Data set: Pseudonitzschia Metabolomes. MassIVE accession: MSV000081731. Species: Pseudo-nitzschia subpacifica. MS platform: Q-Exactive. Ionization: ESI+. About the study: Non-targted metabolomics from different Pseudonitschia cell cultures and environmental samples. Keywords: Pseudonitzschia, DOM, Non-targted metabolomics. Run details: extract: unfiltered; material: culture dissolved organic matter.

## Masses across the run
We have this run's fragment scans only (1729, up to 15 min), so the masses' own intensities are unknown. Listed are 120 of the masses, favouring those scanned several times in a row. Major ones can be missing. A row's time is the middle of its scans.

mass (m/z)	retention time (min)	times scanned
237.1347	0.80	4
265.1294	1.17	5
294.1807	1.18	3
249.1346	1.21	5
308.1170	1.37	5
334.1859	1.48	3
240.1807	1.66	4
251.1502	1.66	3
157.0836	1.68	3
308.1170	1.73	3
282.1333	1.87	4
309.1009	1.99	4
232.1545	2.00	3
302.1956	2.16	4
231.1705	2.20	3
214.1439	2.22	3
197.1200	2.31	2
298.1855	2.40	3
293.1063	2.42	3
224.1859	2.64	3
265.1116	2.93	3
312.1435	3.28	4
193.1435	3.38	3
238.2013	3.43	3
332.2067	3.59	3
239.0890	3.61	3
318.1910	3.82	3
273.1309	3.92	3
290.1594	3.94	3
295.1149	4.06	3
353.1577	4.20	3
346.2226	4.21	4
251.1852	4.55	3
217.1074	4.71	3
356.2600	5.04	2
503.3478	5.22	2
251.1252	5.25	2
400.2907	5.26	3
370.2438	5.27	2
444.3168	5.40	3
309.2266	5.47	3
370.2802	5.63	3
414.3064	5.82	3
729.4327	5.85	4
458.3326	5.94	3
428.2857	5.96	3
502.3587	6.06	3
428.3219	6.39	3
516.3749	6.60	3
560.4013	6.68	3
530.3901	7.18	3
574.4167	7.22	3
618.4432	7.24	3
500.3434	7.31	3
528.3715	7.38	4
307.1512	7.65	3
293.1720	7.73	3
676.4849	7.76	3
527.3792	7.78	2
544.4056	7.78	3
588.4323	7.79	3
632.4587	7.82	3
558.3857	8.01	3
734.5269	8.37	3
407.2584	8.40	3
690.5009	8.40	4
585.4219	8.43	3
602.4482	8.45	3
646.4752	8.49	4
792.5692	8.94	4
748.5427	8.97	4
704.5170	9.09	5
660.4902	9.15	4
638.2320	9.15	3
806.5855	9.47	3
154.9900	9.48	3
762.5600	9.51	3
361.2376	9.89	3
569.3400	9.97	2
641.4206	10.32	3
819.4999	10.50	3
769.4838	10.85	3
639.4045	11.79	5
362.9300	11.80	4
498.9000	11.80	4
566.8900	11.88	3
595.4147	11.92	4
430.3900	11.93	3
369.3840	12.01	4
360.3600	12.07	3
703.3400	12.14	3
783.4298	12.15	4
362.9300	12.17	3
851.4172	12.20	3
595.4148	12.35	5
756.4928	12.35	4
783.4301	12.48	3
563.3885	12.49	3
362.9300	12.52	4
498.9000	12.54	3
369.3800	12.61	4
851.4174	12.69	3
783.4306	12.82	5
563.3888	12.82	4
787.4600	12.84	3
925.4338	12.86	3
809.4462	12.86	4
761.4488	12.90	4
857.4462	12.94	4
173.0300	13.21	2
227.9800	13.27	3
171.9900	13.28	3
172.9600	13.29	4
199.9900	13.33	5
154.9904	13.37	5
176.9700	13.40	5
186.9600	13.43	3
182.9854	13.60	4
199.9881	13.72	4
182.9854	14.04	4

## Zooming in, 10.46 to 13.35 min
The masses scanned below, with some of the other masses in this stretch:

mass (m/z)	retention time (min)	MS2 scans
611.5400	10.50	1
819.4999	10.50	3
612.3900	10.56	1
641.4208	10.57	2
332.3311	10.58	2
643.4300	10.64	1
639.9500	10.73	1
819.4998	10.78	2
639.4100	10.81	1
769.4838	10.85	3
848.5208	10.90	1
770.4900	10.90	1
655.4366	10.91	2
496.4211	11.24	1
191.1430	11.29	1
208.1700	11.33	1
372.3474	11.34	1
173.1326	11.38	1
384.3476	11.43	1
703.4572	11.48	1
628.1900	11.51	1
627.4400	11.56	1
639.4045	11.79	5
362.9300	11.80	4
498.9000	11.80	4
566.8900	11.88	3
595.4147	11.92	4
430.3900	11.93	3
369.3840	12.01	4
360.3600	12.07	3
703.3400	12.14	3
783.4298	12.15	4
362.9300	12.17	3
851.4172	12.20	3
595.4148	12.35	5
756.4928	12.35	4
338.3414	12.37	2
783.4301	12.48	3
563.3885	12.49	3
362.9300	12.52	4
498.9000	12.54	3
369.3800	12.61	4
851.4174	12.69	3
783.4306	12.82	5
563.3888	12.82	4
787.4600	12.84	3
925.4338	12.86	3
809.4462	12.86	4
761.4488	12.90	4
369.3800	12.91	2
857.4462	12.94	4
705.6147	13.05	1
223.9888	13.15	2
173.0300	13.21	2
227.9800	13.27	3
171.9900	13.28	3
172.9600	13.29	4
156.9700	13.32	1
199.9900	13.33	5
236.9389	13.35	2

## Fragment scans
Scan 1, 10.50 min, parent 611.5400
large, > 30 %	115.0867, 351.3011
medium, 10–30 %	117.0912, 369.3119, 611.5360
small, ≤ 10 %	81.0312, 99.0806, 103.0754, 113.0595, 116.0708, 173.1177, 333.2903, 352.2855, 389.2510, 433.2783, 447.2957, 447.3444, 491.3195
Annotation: By mass alone: 117.0912 C6H13O2+, 116.0708 C5H10NO2+, 115.0867 C5H11N2O+, 103.0754 C5H11O2+.

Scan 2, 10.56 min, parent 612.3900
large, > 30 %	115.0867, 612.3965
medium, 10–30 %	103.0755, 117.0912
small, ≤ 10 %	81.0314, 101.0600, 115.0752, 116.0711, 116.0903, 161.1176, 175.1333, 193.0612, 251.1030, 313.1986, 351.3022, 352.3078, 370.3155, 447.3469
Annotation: By mass alone: 161.1176 C8H17O3+, 117.0912 C6H13O2+, 116.0711 C5H10NO2+, 115.0867 C5H11N2O+, 115.0752 C6H11O2+, 103.0755 C5H11O2+, 101.0600 C5H9O2+.

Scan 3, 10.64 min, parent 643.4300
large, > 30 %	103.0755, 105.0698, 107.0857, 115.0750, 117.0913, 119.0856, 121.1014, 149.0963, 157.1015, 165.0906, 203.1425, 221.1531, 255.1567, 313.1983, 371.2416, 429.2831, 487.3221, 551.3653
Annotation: By mass alone: 157.1015 C12H13+, 149.0963 C10H13O+, 121.1014 C9H13+, 119.0856 C9H11+, 117.0913 C6H13O2+, 107.0857 C8H11+, 105.0698 C8H9+, 103.0755 C5H11O2+.

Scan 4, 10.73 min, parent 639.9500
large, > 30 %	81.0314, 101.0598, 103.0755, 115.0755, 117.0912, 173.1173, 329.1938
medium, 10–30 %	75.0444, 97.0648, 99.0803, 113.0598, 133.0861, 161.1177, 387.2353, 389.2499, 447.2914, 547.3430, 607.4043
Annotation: By mass alone: 173.1173 C9H17O3+, 161.1177 C8H17O3+, 133.0861 C6H13O3+, 117.0912 C6H13O2+, 115.0755 C6H11O2+, 113.0598 C6H9O2+, 103.0755 C5H11O2+, 101.0598 C5H9O2+, 99.0803 C6H11O+, 97.0648 C6H9O+, 75.0444 C3H7O2+. Commonly read as 133.0861 (polyethylene glycol unit), though other structures fit.

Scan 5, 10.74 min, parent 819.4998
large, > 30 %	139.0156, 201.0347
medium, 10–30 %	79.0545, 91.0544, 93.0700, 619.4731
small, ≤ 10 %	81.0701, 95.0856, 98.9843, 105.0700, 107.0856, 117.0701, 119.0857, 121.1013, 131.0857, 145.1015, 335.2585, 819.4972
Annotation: By mass alone: 145.1015 C11H13+, 131.0857 C10H11+, 121.1013 C9H13+, 119.0857 C9H11+, 107.0856 C8H11+, 105.0700 C8H9+, 95.0856 C7H11+, 93.0700 C7H9+, 91.0544 C7H7+, 81.0701 C6H9+, 79.0545 C6H7+.

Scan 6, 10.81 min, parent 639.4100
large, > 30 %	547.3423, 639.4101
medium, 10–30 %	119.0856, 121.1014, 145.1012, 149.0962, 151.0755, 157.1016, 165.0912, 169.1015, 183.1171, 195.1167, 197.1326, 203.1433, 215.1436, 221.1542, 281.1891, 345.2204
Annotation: Tentative composition C33H60NaO10+. Another ion of the same compound would help confirm this. (p = 0.54).
Fragment ions:
m/z 119.0856 C9H11+
m/z 121.1014 C9H13+
m/z 145.1012 C11H13+
m/z 149.0962 C10H13O+
m/z 151.0755 C9H11O2+
m/z 157.1016 C12H13+
m/z 165.0912 C10H13O2+
m/z 169.1015 C13H13+
m/z 183.1171 C14H15+
m/z 195.1167 C15H15+
m/z 197.1326 C15H17+
m/z 203.1433 C14H19O+
m/z 215.1436 C15H19O+
m/z 221.1542 C14H21O2+
m/z 639.4101 precursor

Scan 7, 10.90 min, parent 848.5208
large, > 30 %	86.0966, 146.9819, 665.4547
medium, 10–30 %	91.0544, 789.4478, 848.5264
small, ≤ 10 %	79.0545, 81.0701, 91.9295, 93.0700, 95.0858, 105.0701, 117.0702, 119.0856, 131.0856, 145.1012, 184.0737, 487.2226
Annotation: Ion C48H76NNaO8P+, likely [M+Na]+ of C48H76NO8P; structure open. (p = 0.95). Likely class: Glycerophospholipids.
Fragment ions:
m/z 79.0545 C6H7+
m/z 81.0701 C6H9+
m/z 86.0966 C5H12N+
m/z 91.0544 C7H7+
m/z 93.0700 C7H9+
m/z 105.0701 C8H9+
m/z 117.0702 C9H9+
m/z 119.0856 C9H11+
m/z 131.0856 C10H11+
m/z 146.9819 C2H5NaO4P+
m/z 487.2226 C25H37NaO6P+
m/z 789.4478 C45H67NaO8P+ loss of C3H9N
m/z 848.5264 precursor

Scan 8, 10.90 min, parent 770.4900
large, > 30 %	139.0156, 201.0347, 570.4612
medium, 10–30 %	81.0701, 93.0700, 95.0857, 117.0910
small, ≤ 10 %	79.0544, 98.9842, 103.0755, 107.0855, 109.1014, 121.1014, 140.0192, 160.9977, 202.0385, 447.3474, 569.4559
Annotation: By mass alone: 121.1014 C9H13+, 117.0910 C6H13O2+, 109.1014 C8H13+, 107.0855 C8H11+, 103.0755 C5H11O2+, 95.0857 C7H11+, 93.0700 C7H9+, 81.0701 C6H9+, 79.0544 C6H7+.

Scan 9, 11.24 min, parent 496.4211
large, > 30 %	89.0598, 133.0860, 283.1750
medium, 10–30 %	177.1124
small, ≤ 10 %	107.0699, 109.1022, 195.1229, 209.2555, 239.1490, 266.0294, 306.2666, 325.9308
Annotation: Ion C26H58NO7+, likely [M+NH4]+ of C26H54O7; structure open. (p = 0.92). Likely class: Organooxygen compounds.
Fragment ions:
m/z 195.1229 C8H19O5+
m/z 239.1490 C10H23O6+
m/z 283.1750 C12H27O7+

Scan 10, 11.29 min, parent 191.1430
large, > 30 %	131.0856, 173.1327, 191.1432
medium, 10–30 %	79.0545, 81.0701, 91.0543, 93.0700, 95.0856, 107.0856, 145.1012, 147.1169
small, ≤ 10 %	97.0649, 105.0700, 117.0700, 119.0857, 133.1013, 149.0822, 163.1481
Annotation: The ion is C13H19O+. (p = 1.00).
Fragment ions:
m/z 79.0545 C6H7+
m/z 81.0701 C6H9+
m/z 91.0543 C7H7+
m/z 93.0700 C7H9+ loss of C6H10O
m/z 95.0856 C7H11+ loss of C6H8O
m/z 97.0649 C6H9O+ loss of C7H10
m/z 105.0700 C8H9+ loss of C5H10O
m/z 107.0856 C8H11+ loss of C5H8O
m/z 117.0700 C9H9+ loss of C4H10O
m/z 119.0857 C9H11+ loss of C4H8O
m/z 131.0856 C10H11+ loss of C3H8O
m/z 133.1013 C10H13+ loss of C3H6O
m/z 145.1012 C11H13+ loss of C2H6O
m/z 147.1169 C11H15+ loss of C2H4O
m/z 163.1481 C12H19+ loss of CO
m/z 173.1327 C13H17+ loss of H2O
m/z 191.1432 precursor

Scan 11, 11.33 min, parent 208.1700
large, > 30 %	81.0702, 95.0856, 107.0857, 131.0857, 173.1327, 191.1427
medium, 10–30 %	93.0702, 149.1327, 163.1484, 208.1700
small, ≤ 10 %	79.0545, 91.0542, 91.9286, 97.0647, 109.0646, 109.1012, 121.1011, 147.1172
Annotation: The ion is C13H22NO+. (p = 0.99).
Fragment ions:
m/z 79.0545 C6H7+
m/z 81.0702 C6H9+
m/z 91.0542 C7H7+
m/z 93.0702 C7H9+
m/z 95.0856 C7H11+
m/z 97.0647 C6H9O+
m/z 107.0857 C8H11+
m/z 109.0646 C7H9O+ loss of C6H13N
m/z 109.1012 C8H13+ loss of C5H9NO
m/z 121.1011 C9H13+ loss of C4H9NO
m/z 131.0857 C10H11+
m/z 147.1172 C11H15+ loss of C2H7NO
m/z 149.1327 C11H17+ loss of C2H5NO
m/z 163.1484 C12H19+ loss of CH3NO
m/z 173.1327 C13H17+ loss of H2O + NH3
m/z 191.1427 C13H19O+ loss of NH3
m/z 208.1700 precursor

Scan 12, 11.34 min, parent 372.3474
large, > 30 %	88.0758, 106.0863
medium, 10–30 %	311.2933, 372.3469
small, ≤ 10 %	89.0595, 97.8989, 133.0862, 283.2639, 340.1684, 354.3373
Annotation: Likely N,N-bis(2-hydroxyethyl)octadecanamide, CCCCCCCCCCCCCCCCCC(=O)N(CCO)CCO or a close isomer (C22H45NO3, [M+H]+). (p = 0.77). Likely class: Fatty Acyls.
Fragment ions:
m/z 88.0758 C4H10NO+
m/z 106.0863 C4H12NO2+
m/z 372.3469 precursor

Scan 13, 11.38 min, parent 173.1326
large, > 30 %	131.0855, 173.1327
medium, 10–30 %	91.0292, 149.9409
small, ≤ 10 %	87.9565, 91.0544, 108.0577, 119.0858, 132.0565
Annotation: The ion is C13H17+. A better scan would help confirm this. (p = 0.97).
Fragment ions:
m/z 91.0544 C7H7+ loss of C6H10
m/z 119.0858 C9H11+ loss of C4H6
m/z 131.0855 C10H11+ loss of C3H6
m/z 173.1327 precursor
Structure candidates for C13H18O [M+H-H2O]+, most likely first:
0.09 4,6,7-trimethyl-1,2,3,4-tetrahydronaphthalen-1-ol, Cc1cc2c(cc1C)C(O)CCC2C
0.04 2,2,4,7-tetramethyl-1,3-dihydroinden-1-ol, Cc1ccc(C)c2c1CC(C)(C)C2O
0.87 something else

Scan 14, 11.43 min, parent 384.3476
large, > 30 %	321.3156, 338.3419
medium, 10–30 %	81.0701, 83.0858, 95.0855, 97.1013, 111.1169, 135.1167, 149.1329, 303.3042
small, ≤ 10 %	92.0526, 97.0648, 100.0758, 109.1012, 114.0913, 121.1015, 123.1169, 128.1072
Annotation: Ion C23H46NO3+, likely [M+H]+ of C23H45NO3; structure open. (p = 0.98).
Fragment ions:
m/z 81.0701 C6H9+
m/z 83.0858 C6H11+
m/z 95.0855 C7H11+
m/z 97.0648 C6H9O+
m/z 97.1013 C7H13+
m/z 100.0758 C5H10NO+
m/z 109.1012 C8H13+
m/z 111.1169 C8H15+
m/z 114.0913 C6H12NO+
m/z 121.1015 C9H13+
m/z 123.1169 C9H15+
m/z 128.1072 C7H14NO+
m/z 135.1167 C10H15+
m/z 149.1329 C11H17+
m/z 303.3042 C22H39+
m/z 321.3156 C22H41O+ loss of CH5NO2
m/z 338.3419 C22H44NO+ loss of CH2O2
Structure candidates for C23H45NO3 [M+H]+, most likely first:
0.14 23-amino-23-oxotricosanoic acid, NC(=O)CCCCCCCCCCCCCCCCCCCCCC(=O)O
0.86 something else

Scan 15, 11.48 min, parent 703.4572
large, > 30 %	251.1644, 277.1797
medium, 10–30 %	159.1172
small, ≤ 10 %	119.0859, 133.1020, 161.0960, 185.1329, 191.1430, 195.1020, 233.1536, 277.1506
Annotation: Ranked ion formulas (unconfirmed): C44H63O7+, score 0.82. The first would be C44H62O7 as [M+H]+. Under C44H63O7+: peaks explained: 277.1797 C17H25O3+, 251.1644 C15H23O3+, 195.1020 C11H15O3+, 159.1172 C12H15+.

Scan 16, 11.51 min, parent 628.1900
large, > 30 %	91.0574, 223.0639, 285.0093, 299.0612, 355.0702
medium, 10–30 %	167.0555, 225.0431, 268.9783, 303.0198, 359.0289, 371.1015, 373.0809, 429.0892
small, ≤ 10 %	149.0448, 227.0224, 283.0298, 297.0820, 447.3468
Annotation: Reads as siloxane background ion. (p = 0.95)

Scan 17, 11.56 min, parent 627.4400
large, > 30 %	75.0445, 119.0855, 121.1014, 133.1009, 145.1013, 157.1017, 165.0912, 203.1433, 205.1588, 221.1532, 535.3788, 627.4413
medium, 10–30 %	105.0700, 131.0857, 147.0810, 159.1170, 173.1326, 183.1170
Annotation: Formula only (level 4): C42H58O4, [M+H]+.
Fragment ions:
m/z 75.0445 C3H7O2+
m/z 105.0700 C8H9+
m/z 119.0855 C9H11+
m/z 121.1014 C9H13+
m/z 131.0857 C10H11+
m/z 133.1009 C10H13+
m/z 145.1013 C11H13+
m/z 147.0810 C10H11O+
m/z 157.1017 C12H13+
m/z 159.1170 C12H15+
m/z 165.0912 C10H13O2+
m/z 173.1326 C13H17+
m/z 183.1170 C14H15+
m/z 203.1433 C14H19O+
m/z 205.1588 C14H21O+
m/z 221.1532 C14H21O2+
m/z 535.3788 C35H51O4+ loss of C7H8
m/z 627.4413 precursor

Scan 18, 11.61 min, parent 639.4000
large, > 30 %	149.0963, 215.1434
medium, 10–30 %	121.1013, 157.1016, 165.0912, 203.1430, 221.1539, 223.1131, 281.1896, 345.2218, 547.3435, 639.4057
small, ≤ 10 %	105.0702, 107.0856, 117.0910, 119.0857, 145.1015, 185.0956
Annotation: By mass alone: 157.1016 C12H13+, 149.0963 C10H13O+, 145.1015 C11H13+, 121.1013 C9H13+, 119.0857 C9H11+, 117.0910 C6H13O2+, 107.0856 C8H11+, 105.0702 C8H9+. Ranked ion formulas (unconfirmed): C37H55N2O7+, score 0.29.

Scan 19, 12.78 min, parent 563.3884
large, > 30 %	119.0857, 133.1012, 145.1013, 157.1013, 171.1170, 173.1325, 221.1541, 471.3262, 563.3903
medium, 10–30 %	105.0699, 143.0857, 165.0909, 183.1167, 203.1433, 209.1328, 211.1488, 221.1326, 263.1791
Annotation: Ion C40H51O2+, likely [M+H]+ of C40H50O2; structure open. (p = 0.80). Likely class: Prenol lipids.
Fragment ions:
m/z 105.0699 C8H9+
m/z 119.0857 C9H11+
m/z 133.1012 C10H13+
m/z 143.0857 C11H11+
m/z 145.1013 C11H13+
m/z 157.1013 C12H13+
m/z 165.0909 C10H13O2+
m/z 171.1170 C13H15+
m/z 173.1325 C13H17+
m/z 183.1167 C14H15+
m/z 203.1433 C14H19O+
m/z 209.1328 C16H17+
m/z 211.1488 C16H19+
m/z 221.1326 C17H17+
m/z 221.1541 C14H21O2+
m/z 263.1791 C20H23+
m/z 471.3262 C33H43O2+ loss of C7H8
m/z 563.3903 precursor

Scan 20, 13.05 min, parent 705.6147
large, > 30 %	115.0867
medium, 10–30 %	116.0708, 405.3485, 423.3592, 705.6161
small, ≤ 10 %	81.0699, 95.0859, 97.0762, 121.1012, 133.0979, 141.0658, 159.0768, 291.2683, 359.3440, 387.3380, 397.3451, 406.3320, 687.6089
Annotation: Ion C43H81N2O5+, likely [M+H]+ of C43H80N2O5; structure open. (p = 0.98). Likely class: Carboxylic acids and derivatives.
Fragment ions:
m/z 115.0867 C5H11N2O+
m/z 116.0708 C5H10NO2+
m/z 387.3380 C25H43N2O+
m/z 405.3485 C25H45N2O2+
m/z 406.3320 C25H44NO3+
m/z 423.3592 C25H47N2O3+
m/z 705.6161 precursor
Structure candidates for C43H80N2O5 [M+H]+, most likely first:
0.19 CCCCCCCCC=CCCCCCCCC(=O)OC(CCCCCCCC=CCCCCCCCC)CC(=O)NC(CCCN)C(=O)O (in silico)
0.06 CCCCCCCCC=CCCCCCCCC(=O)OC(C=CCCCCCCCC)CCCCCCCCC(=O)NC(CCCN)C(=O)O
0.75 something else

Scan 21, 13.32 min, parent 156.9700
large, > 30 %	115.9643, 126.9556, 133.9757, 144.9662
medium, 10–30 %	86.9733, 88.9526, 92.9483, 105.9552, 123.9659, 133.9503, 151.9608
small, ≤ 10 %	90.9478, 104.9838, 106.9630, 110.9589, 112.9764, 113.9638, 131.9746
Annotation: Reads as inorganic or metal-containing ion. (p = 0.80)

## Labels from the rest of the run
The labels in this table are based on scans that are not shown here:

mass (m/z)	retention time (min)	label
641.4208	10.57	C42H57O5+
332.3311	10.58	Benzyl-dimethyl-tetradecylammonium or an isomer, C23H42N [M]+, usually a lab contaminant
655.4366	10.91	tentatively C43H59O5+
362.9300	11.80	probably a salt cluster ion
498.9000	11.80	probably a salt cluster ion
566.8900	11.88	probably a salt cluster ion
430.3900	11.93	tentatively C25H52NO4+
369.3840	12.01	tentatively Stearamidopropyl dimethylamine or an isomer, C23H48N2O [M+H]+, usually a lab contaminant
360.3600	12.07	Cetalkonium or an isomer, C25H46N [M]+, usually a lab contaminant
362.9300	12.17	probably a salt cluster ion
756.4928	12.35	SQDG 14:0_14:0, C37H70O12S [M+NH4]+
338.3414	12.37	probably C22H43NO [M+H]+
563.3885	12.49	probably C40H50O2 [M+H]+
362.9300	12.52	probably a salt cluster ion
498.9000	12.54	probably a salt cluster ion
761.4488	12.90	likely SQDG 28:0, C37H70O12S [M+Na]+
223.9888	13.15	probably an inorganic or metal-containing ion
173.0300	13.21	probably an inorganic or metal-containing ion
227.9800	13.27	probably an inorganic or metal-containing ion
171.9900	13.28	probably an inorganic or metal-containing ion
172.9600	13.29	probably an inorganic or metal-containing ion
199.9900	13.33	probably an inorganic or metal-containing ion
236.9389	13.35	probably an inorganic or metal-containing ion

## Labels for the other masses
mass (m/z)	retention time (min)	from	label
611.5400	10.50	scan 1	unassigned
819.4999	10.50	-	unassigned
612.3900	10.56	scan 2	unassigned
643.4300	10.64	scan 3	unassigned
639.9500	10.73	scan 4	unassigned
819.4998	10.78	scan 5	unassigned
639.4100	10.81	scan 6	tentatively C33H60NaO10+
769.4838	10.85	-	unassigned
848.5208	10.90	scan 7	probably C48H76NO8P [M+Na]+
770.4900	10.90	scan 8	unassigned
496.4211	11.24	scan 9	probably C26H54O7 [M+NH4]+
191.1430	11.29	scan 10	C13H19O+
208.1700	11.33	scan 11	C13H22NO+
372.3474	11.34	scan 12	likely N,N-bis(2-hydroxyethyl)octadecanamide or an isomer, C22H45NO3 [M+H]+, usually a lab contaminant
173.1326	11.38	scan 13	probably C13H17+
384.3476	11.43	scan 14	probably C23H45NO3 [M+H]+
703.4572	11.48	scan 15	unassigned
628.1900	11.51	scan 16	probably a siloxane background ion
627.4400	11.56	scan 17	probably C42H58O4 [M+H]+
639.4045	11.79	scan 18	unassigned
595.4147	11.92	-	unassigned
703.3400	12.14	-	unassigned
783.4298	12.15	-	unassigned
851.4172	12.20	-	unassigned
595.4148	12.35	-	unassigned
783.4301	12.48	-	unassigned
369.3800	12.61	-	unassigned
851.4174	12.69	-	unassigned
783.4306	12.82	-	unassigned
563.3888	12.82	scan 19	probably C40H50O2 [M+H]+
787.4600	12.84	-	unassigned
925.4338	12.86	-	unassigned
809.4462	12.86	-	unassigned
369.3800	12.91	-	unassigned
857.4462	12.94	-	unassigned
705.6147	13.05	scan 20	probably C43H80N2O5 [M+H]+
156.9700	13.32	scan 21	probably an inorganic or metal-containing ion